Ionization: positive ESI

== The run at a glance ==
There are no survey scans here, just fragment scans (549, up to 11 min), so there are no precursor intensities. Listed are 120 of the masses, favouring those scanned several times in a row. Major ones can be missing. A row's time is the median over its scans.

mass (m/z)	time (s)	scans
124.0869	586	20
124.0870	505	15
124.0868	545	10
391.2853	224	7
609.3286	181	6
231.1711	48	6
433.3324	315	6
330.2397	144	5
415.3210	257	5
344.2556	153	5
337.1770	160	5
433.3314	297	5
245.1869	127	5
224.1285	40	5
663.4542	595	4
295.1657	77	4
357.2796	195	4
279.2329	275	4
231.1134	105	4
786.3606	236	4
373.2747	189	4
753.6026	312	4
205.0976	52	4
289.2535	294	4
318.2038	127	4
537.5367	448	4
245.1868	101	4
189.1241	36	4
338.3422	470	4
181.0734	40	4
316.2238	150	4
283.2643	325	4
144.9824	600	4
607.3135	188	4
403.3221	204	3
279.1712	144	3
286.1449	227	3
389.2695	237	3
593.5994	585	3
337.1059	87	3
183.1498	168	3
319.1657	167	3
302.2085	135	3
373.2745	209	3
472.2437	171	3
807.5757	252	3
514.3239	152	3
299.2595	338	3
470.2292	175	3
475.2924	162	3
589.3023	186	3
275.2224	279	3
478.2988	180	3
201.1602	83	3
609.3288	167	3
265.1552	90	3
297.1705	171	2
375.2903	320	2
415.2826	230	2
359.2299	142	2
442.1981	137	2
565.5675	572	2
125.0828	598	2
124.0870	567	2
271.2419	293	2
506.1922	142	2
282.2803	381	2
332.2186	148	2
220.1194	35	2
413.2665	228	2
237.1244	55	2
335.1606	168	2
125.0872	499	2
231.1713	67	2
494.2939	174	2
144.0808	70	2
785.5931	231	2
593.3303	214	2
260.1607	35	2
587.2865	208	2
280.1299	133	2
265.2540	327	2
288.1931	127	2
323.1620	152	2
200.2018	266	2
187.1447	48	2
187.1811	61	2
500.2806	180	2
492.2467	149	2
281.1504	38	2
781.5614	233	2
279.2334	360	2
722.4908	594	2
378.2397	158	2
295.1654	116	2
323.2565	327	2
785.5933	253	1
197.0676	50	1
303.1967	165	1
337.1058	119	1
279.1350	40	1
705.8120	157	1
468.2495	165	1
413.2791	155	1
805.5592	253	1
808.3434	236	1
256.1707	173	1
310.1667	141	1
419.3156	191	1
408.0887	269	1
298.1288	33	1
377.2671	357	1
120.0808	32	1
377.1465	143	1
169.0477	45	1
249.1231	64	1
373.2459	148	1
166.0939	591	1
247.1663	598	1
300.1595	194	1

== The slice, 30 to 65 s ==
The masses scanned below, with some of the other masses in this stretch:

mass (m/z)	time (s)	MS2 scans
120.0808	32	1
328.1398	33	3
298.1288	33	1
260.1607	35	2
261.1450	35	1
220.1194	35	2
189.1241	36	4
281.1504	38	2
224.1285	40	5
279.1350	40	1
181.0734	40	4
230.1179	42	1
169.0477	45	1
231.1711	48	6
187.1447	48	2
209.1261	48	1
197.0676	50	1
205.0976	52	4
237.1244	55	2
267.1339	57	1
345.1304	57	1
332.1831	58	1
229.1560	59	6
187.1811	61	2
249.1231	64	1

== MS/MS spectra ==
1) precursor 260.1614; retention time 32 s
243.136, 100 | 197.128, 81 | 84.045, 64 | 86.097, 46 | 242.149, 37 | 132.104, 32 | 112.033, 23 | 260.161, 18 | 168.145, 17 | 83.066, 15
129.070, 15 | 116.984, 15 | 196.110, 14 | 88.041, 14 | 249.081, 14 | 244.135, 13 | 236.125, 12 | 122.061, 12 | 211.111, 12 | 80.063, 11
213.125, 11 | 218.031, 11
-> Likely formula C11H21N3O4 ([M+H]+, ion C11H22N3O4+). Class: Carboxylic acids and derivatives.
Annotated peaks: 260.161 C11H22N3O4+ precursor; 243.136 C11H19N2O4+; 242.149 C11H20N3O3+; 197.128 C10H17N2O2+; 129.070 C10H9+; 122.061 C7H8NO+; 86.097 C5H12N+; 84.045 C4H6NO+
Chance of each structure: 0.15 Pyroglutamylleucine, CC(C)CC(NC(=O)C1CCC(=O)N1)C(=O)O as [M+NH4]+; 0.04 CC(C)CC(NC(=O)CCC(N)C(N)=O)C(=O)O as [M+H]+ (in silico); 0.81 other

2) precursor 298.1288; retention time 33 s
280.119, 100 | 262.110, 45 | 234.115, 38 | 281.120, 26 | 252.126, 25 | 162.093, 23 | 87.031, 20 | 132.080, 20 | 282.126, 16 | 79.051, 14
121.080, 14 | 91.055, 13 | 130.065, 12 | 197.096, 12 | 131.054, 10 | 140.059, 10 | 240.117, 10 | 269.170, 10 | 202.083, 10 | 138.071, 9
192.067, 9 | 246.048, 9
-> Ion formula probably C14H20NO6+.

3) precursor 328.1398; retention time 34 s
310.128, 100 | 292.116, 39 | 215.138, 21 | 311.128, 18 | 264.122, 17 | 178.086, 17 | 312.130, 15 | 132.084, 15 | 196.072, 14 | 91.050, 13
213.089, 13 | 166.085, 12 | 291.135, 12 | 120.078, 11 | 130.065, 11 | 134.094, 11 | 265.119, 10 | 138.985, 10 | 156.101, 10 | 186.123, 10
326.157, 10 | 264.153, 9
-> Ion formula probably C15H22NO7+.
Annotated peaks: 310.128 C15H20NO6+; 264.122 C14H18NO4+; 196.072 C10H12O4+•; 178.086 C10H12NO2+; 156.101 C8H14NO2+; 130.065 C9H8N+

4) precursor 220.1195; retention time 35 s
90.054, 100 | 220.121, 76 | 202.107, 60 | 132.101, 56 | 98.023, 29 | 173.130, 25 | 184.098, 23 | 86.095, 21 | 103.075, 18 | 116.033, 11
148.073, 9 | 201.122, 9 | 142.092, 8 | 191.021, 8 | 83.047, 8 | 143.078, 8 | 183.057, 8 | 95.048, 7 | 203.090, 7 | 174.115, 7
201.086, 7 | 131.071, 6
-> Precursor loses 2 H2O to 184.098. Ranked ion formulas (unconfirmed): C9H18NO5+, score 0.77. Top candidate: [M+H]+ of C9H17NO5. Assuming C9H18NO5+: assigned product ions: 203.090 C9H15O5+, 202.107 C9H16NO4+, 132.101 C6H14NO2+, 131.071 C6H11O3+, 116.033 C4H6NO3+, 103.075 C5H11O2+, 98.023 C4H4NO2+, 90.054 C3H8NO2+. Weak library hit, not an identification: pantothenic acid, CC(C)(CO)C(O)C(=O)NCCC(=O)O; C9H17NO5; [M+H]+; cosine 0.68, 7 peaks.

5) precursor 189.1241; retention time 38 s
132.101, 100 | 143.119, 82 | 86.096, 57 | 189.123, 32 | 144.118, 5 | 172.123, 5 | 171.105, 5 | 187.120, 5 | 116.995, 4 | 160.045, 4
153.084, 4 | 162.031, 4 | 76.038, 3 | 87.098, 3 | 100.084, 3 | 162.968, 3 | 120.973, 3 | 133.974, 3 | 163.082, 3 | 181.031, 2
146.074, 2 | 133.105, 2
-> Likely formula C8H16N2O3 ([M+H]+, ion C8H17N2O3+). Class: Carboxylic acids and derivatives. This scan alone may not settle the call.
Annotated peaks: 143.119 C7H15N2O+; 132.101 C6H14NO2+; 86.096 C5H12N+

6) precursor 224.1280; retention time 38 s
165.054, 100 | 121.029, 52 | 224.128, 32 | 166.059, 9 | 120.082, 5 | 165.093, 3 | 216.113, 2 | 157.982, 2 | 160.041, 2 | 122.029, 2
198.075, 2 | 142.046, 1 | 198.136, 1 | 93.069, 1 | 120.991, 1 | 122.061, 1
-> Likely formula C12H18NO3 ([M]+, ion C12H18NO3+).
Annotated peaks: 224.128 C12H18NO3+ precursor; 165.054 C9H9O3+; 121.029 C7H5O2+
Chance of each structure for C12H18NO3 [M]+: 0.31 4-Hydroxybenzoylcholine, C[N+](C)(C)CCOC(=O)c1ccc(O)cc1; 0.69 other

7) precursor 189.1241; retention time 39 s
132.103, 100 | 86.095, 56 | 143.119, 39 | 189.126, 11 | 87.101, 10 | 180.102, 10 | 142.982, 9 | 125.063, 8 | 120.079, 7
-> Likely formula C8H16N2O3 ([M+H]+, ion C8H17N2O3+). This scan alone may not settle the call.
Annotated peaks: 189.126 C8H17N2O3+ precursor; 143.119 C7H15N2O+; 132.103 C6H14NO2+

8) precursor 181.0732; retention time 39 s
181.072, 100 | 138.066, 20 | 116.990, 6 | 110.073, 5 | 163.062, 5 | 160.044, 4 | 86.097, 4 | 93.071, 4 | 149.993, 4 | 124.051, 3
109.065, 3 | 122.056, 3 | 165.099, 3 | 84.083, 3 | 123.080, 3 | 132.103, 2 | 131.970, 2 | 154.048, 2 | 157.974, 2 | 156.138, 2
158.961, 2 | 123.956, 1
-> Likely formula C7H8N4O2 ([M+H]+, ion C7H9N4O2+).

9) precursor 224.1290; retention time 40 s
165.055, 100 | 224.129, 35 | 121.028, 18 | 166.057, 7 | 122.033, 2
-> Likely formula C12H18NO3 ([M]+, ion C12H18NO3+).
Annotated peaks: 224.129 C12H18NO3+ precursor; 165.055 C9H9O3+; 121.028 C7H5O2+
Chance of each structure for C12H18NO3 [M]+: 0.32 4-Hydroxybenzoylcholine, C[N+](C)(C)CCOC(=O)c1ccc(O)cc1; 0.68 other

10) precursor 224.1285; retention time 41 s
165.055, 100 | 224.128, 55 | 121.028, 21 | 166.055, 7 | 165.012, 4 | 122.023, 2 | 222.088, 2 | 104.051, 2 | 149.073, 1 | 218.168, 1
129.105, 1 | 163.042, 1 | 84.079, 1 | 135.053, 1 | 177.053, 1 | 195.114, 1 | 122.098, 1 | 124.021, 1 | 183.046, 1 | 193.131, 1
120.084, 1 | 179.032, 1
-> Ion formula probably C12H18NO3+. This spectrum alone may not be enough to confirm it.
Annotated peaks: 224.128 C12H18NO3+ precursor; 165.055 C9H9O3+; 121.028 C7H5O2+
Chance of each structure for C12H18NO3 [M]+: 0.20 4-Hydroxybenzoylcholine, C[N+](C)(C)CCOC(=O)c1ccc(O)cc1; 0.80 other

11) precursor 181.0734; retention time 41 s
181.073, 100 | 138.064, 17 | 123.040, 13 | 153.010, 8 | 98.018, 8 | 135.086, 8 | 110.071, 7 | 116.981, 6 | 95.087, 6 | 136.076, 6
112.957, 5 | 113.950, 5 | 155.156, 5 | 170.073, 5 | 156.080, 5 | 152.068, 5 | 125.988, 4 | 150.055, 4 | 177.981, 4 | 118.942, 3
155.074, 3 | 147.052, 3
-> The ion is C7H9N4O2+. This scan alone may not settle the call.

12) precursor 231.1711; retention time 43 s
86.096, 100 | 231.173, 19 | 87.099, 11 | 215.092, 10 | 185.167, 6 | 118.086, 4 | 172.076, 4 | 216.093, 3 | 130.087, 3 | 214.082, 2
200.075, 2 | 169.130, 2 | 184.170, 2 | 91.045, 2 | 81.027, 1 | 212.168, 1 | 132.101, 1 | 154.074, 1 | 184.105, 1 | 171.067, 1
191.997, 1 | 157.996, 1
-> Likely formula C11H22N2O3 ([M+H]+, ion C11H23N2O3+). This scan alone may not settle the call.
Annotated peaks: 231.173 C11H23N2O3+ precursor; 118.086 C5H12NO2+; 86.096 C5H12N+

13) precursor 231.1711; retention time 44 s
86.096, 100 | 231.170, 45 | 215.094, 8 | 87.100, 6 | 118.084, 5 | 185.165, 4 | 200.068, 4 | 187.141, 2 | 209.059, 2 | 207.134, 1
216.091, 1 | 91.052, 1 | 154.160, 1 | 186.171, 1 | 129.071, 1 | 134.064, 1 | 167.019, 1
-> Likely formula C11H22N2O3 ([M+H]+, ion C11H23N2O3+). Class: Carboxylic acids and derivatives. This scan alone may not settle the call.
Annotated peaks: 231.170 C11H23N2O3+ precursor; 86.096 C5H12N+

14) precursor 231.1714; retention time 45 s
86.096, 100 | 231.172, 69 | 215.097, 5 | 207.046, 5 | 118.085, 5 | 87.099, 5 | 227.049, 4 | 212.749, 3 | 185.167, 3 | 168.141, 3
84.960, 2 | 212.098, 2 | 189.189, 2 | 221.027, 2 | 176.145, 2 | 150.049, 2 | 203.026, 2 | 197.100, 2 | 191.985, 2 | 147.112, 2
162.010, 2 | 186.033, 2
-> [M+H]+ of C11H22N2O3; probably ValylIsoleucine, CCC(C)C(NC(=O)C(N)C(C)C)C(=O)O or a near isomer. Class: Carboxylic acids and derivatives. This scan alone may not settle the call.
Annotated peaks: 231.172 C11H23N2O3+ precursor; 118.085 C5H12NO2+; 86.096 C5H12N+

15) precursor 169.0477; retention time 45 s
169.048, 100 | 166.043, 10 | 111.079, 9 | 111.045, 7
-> The ion is C6H10NaO4+. This ion alone may not settle the call.

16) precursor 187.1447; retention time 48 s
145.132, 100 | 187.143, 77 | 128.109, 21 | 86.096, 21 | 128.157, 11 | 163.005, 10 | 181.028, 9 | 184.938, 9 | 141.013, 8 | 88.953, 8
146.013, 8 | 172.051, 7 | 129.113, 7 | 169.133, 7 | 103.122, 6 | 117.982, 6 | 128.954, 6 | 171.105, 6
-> Small ions: 86.096 C5H12N+. Ranked ion formulas (unconfirmed): C9H19N2O2+, score 0.45. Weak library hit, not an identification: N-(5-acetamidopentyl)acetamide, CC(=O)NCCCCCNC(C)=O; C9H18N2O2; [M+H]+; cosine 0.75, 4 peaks.

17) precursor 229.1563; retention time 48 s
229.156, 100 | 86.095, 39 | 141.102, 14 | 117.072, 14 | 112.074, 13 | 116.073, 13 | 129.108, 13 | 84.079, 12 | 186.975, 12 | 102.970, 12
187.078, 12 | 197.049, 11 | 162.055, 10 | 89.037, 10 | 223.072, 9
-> The ion is C11H21N2O3+. This scan alone may not settle the call.

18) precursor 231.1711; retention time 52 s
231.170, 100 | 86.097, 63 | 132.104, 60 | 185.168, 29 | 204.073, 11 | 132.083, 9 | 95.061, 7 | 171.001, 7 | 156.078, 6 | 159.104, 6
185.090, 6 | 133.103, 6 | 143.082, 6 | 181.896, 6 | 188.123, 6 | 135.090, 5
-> The ion is C11H23N2O3+. This scan alone may not settle the call.

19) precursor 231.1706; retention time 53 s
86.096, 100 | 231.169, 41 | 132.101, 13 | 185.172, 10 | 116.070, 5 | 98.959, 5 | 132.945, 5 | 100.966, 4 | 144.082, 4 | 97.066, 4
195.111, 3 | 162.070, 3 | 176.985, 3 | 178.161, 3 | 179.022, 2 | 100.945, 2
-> Likely formula C11H22N2O3 ([M+H]+, ion C11H23N2O3+). Class: Carboxylic acids and derivatives. This scan alone may not settle the call.
Annotated peaks: 231.169 C11H23N2O3+ precursor; 132.101 C6H14NO2+; 116.070 C5H10NO2+; 86.096 C5H12N+

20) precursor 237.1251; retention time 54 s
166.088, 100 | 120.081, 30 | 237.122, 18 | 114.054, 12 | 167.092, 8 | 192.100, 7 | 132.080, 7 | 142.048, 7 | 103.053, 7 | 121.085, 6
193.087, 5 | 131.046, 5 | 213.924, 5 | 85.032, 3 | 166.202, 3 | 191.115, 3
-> The ion is C12H17N2O3+. This scan alone may not settle the call.

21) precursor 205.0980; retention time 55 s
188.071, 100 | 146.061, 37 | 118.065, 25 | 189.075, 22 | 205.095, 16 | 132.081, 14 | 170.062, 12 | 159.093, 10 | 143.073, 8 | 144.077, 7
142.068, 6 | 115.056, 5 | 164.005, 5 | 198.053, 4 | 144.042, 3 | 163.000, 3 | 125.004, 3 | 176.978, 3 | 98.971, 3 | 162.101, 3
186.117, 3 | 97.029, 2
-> [M+H]+ of C11H12N2O2, probably Tryptophan, NC(Cc1c[nH]c2ccccc12)C(=O)O. Class: Indoles and derivatives. This scan alone may not settle the call.
Annotated peaks: 188.071 C11H10NO2+; 146.061 C9H8NO+; 132.081 C9H10N+ from *Cc1c[nH]c2ccccc12; 118.065 C8H8N+ from *c1c[nH]c2ccccc12
Chance of each structure for C11H12N2O2 [M+H]+: 0.86 Tryptophan, NC(Cc1c[nH]c2ccccc12)C(=O)O; 0.14 other

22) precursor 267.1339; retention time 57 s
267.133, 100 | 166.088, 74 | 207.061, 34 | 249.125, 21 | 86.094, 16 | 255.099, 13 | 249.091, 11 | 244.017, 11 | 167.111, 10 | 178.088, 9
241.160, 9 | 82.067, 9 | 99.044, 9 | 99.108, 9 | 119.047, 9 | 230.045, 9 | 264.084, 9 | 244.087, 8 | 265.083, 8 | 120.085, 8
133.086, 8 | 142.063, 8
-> Ion formula probably C13H19N2O4+. Some main peaks are unassigned, so the spectrum may be mixed.

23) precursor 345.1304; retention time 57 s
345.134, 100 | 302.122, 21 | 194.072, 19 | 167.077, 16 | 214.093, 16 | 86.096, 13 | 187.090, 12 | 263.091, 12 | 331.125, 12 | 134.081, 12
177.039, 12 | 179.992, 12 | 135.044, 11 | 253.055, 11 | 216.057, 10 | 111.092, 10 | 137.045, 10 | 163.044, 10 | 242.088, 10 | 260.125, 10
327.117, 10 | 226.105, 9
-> Small ions: 134.081 C5H12NO3+, 111.092 C6H11N2+, 86.096 C5H12N+. No formula scored well. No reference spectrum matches.

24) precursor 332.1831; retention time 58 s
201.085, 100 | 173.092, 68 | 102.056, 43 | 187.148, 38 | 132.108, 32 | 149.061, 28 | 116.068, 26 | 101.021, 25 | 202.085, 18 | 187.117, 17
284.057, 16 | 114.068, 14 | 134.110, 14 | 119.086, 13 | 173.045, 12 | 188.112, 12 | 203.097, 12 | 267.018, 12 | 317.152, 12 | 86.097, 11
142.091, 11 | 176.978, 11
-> Small ions: 119.086 C9H11+, 86.097 C5H12N+. No formula scored well. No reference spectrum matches.

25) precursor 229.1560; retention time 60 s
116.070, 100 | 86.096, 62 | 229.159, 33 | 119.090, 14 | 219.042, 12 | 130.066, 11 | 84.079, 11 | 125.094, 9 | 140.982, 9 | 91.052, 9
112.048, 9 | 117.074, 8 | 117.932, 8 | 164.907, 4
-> Likely formula C11H20N2O3 ([M+H]+, ion C11H21N2O3+).
Annotated peaks: 130.066 C9H8N+; 116.070 C5H10NO2+; 86.096 C5H12N+
Chance of each structure for C11H20N2O3 [M+H]+: 0.13 H-Ile-Pro-OH, CCC(C)C(N)C(=O)N1CCCC1C(=O)O; 0.07 Leucylproline, CC(C)CC(N)C(=O)N1CCCC1C(=O)O; 0.80 other

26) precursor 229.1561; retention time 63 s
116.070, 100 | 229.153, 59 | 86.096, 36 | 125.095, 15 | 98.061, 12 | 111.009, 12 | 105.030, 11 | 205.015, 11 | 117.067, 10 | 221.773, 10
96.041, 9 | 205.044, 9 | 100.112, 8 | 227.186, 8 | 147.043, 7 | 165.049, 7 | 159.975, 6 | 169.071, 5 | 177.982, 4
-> Likely formula C11H20N2O3 ([M+H]+, ion C11H21N2O3+). This scan alone may not settle the call.
Annotated peaks: 229.153 C11H21N2O3+ precursor; 125.095 C8H13O+; 117.067 C4H9N2O2+; 116.070 C5H10NO2+; 111.009 C5H3O3+; 105.030 C2H5N2O3+; 100.112 C6H14N+; 98.061 C5H8NO+; 86.096 C5H12N+
Chance of each structure for C11H20N2O3 [M+H]+: 0.14 H-Ile-Pro-OH, CCC(C)C(N)C(=O)N1CCCC1C(=O)O; 0.10 Leucylproline, CC(C)CC(N)C(=O)N1CCCC1C(=O)O; 0.76 other

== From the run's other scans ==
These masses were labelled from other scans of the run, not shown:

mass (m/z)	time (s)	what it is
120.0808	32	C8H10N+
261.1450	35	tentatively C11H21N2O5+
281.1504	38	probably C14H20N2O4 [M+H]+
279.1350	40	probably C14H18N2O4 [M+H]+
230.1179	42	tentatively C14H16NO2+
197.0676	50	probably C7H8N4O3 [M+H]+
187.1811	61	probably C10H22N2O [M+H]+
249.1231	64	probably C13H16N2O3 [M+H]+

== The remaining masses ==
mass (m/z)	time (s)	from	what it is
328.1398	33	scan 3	tentatively C15H22NO7+
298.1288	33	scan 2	tentatively C14H20NO6+
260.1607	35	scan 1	probably C11H21N3O4 [M+H]+
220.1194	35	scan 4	unlabelled
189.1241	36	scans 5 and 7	probably C8H16N2O3 [M+H]+
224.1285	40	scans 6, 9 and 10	probably C12H18NO3 [M]+
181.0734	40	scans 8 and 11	probably C7H8N4O2 [M+H]+
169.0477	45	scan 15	probably C6H10NaO4+
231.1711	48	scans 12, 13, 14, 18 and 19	likely ValylIsoleucine or an isomer, C11H22N2O3 [M+H]+
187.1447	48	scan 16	unlabelled
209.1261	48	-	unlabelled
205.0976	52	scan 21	likely Tryptophan, C11H12N2O2 [M+H]+
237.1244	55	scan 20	probably C12H17N2O3+
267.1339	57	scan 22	tentatively C13H19N2O4+ (the spectrum may be mixed)
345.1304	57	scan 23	unlabelled
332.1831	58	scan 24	unlabelled
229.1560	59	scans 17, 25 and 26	probably C11H20N2O3 [M+H]+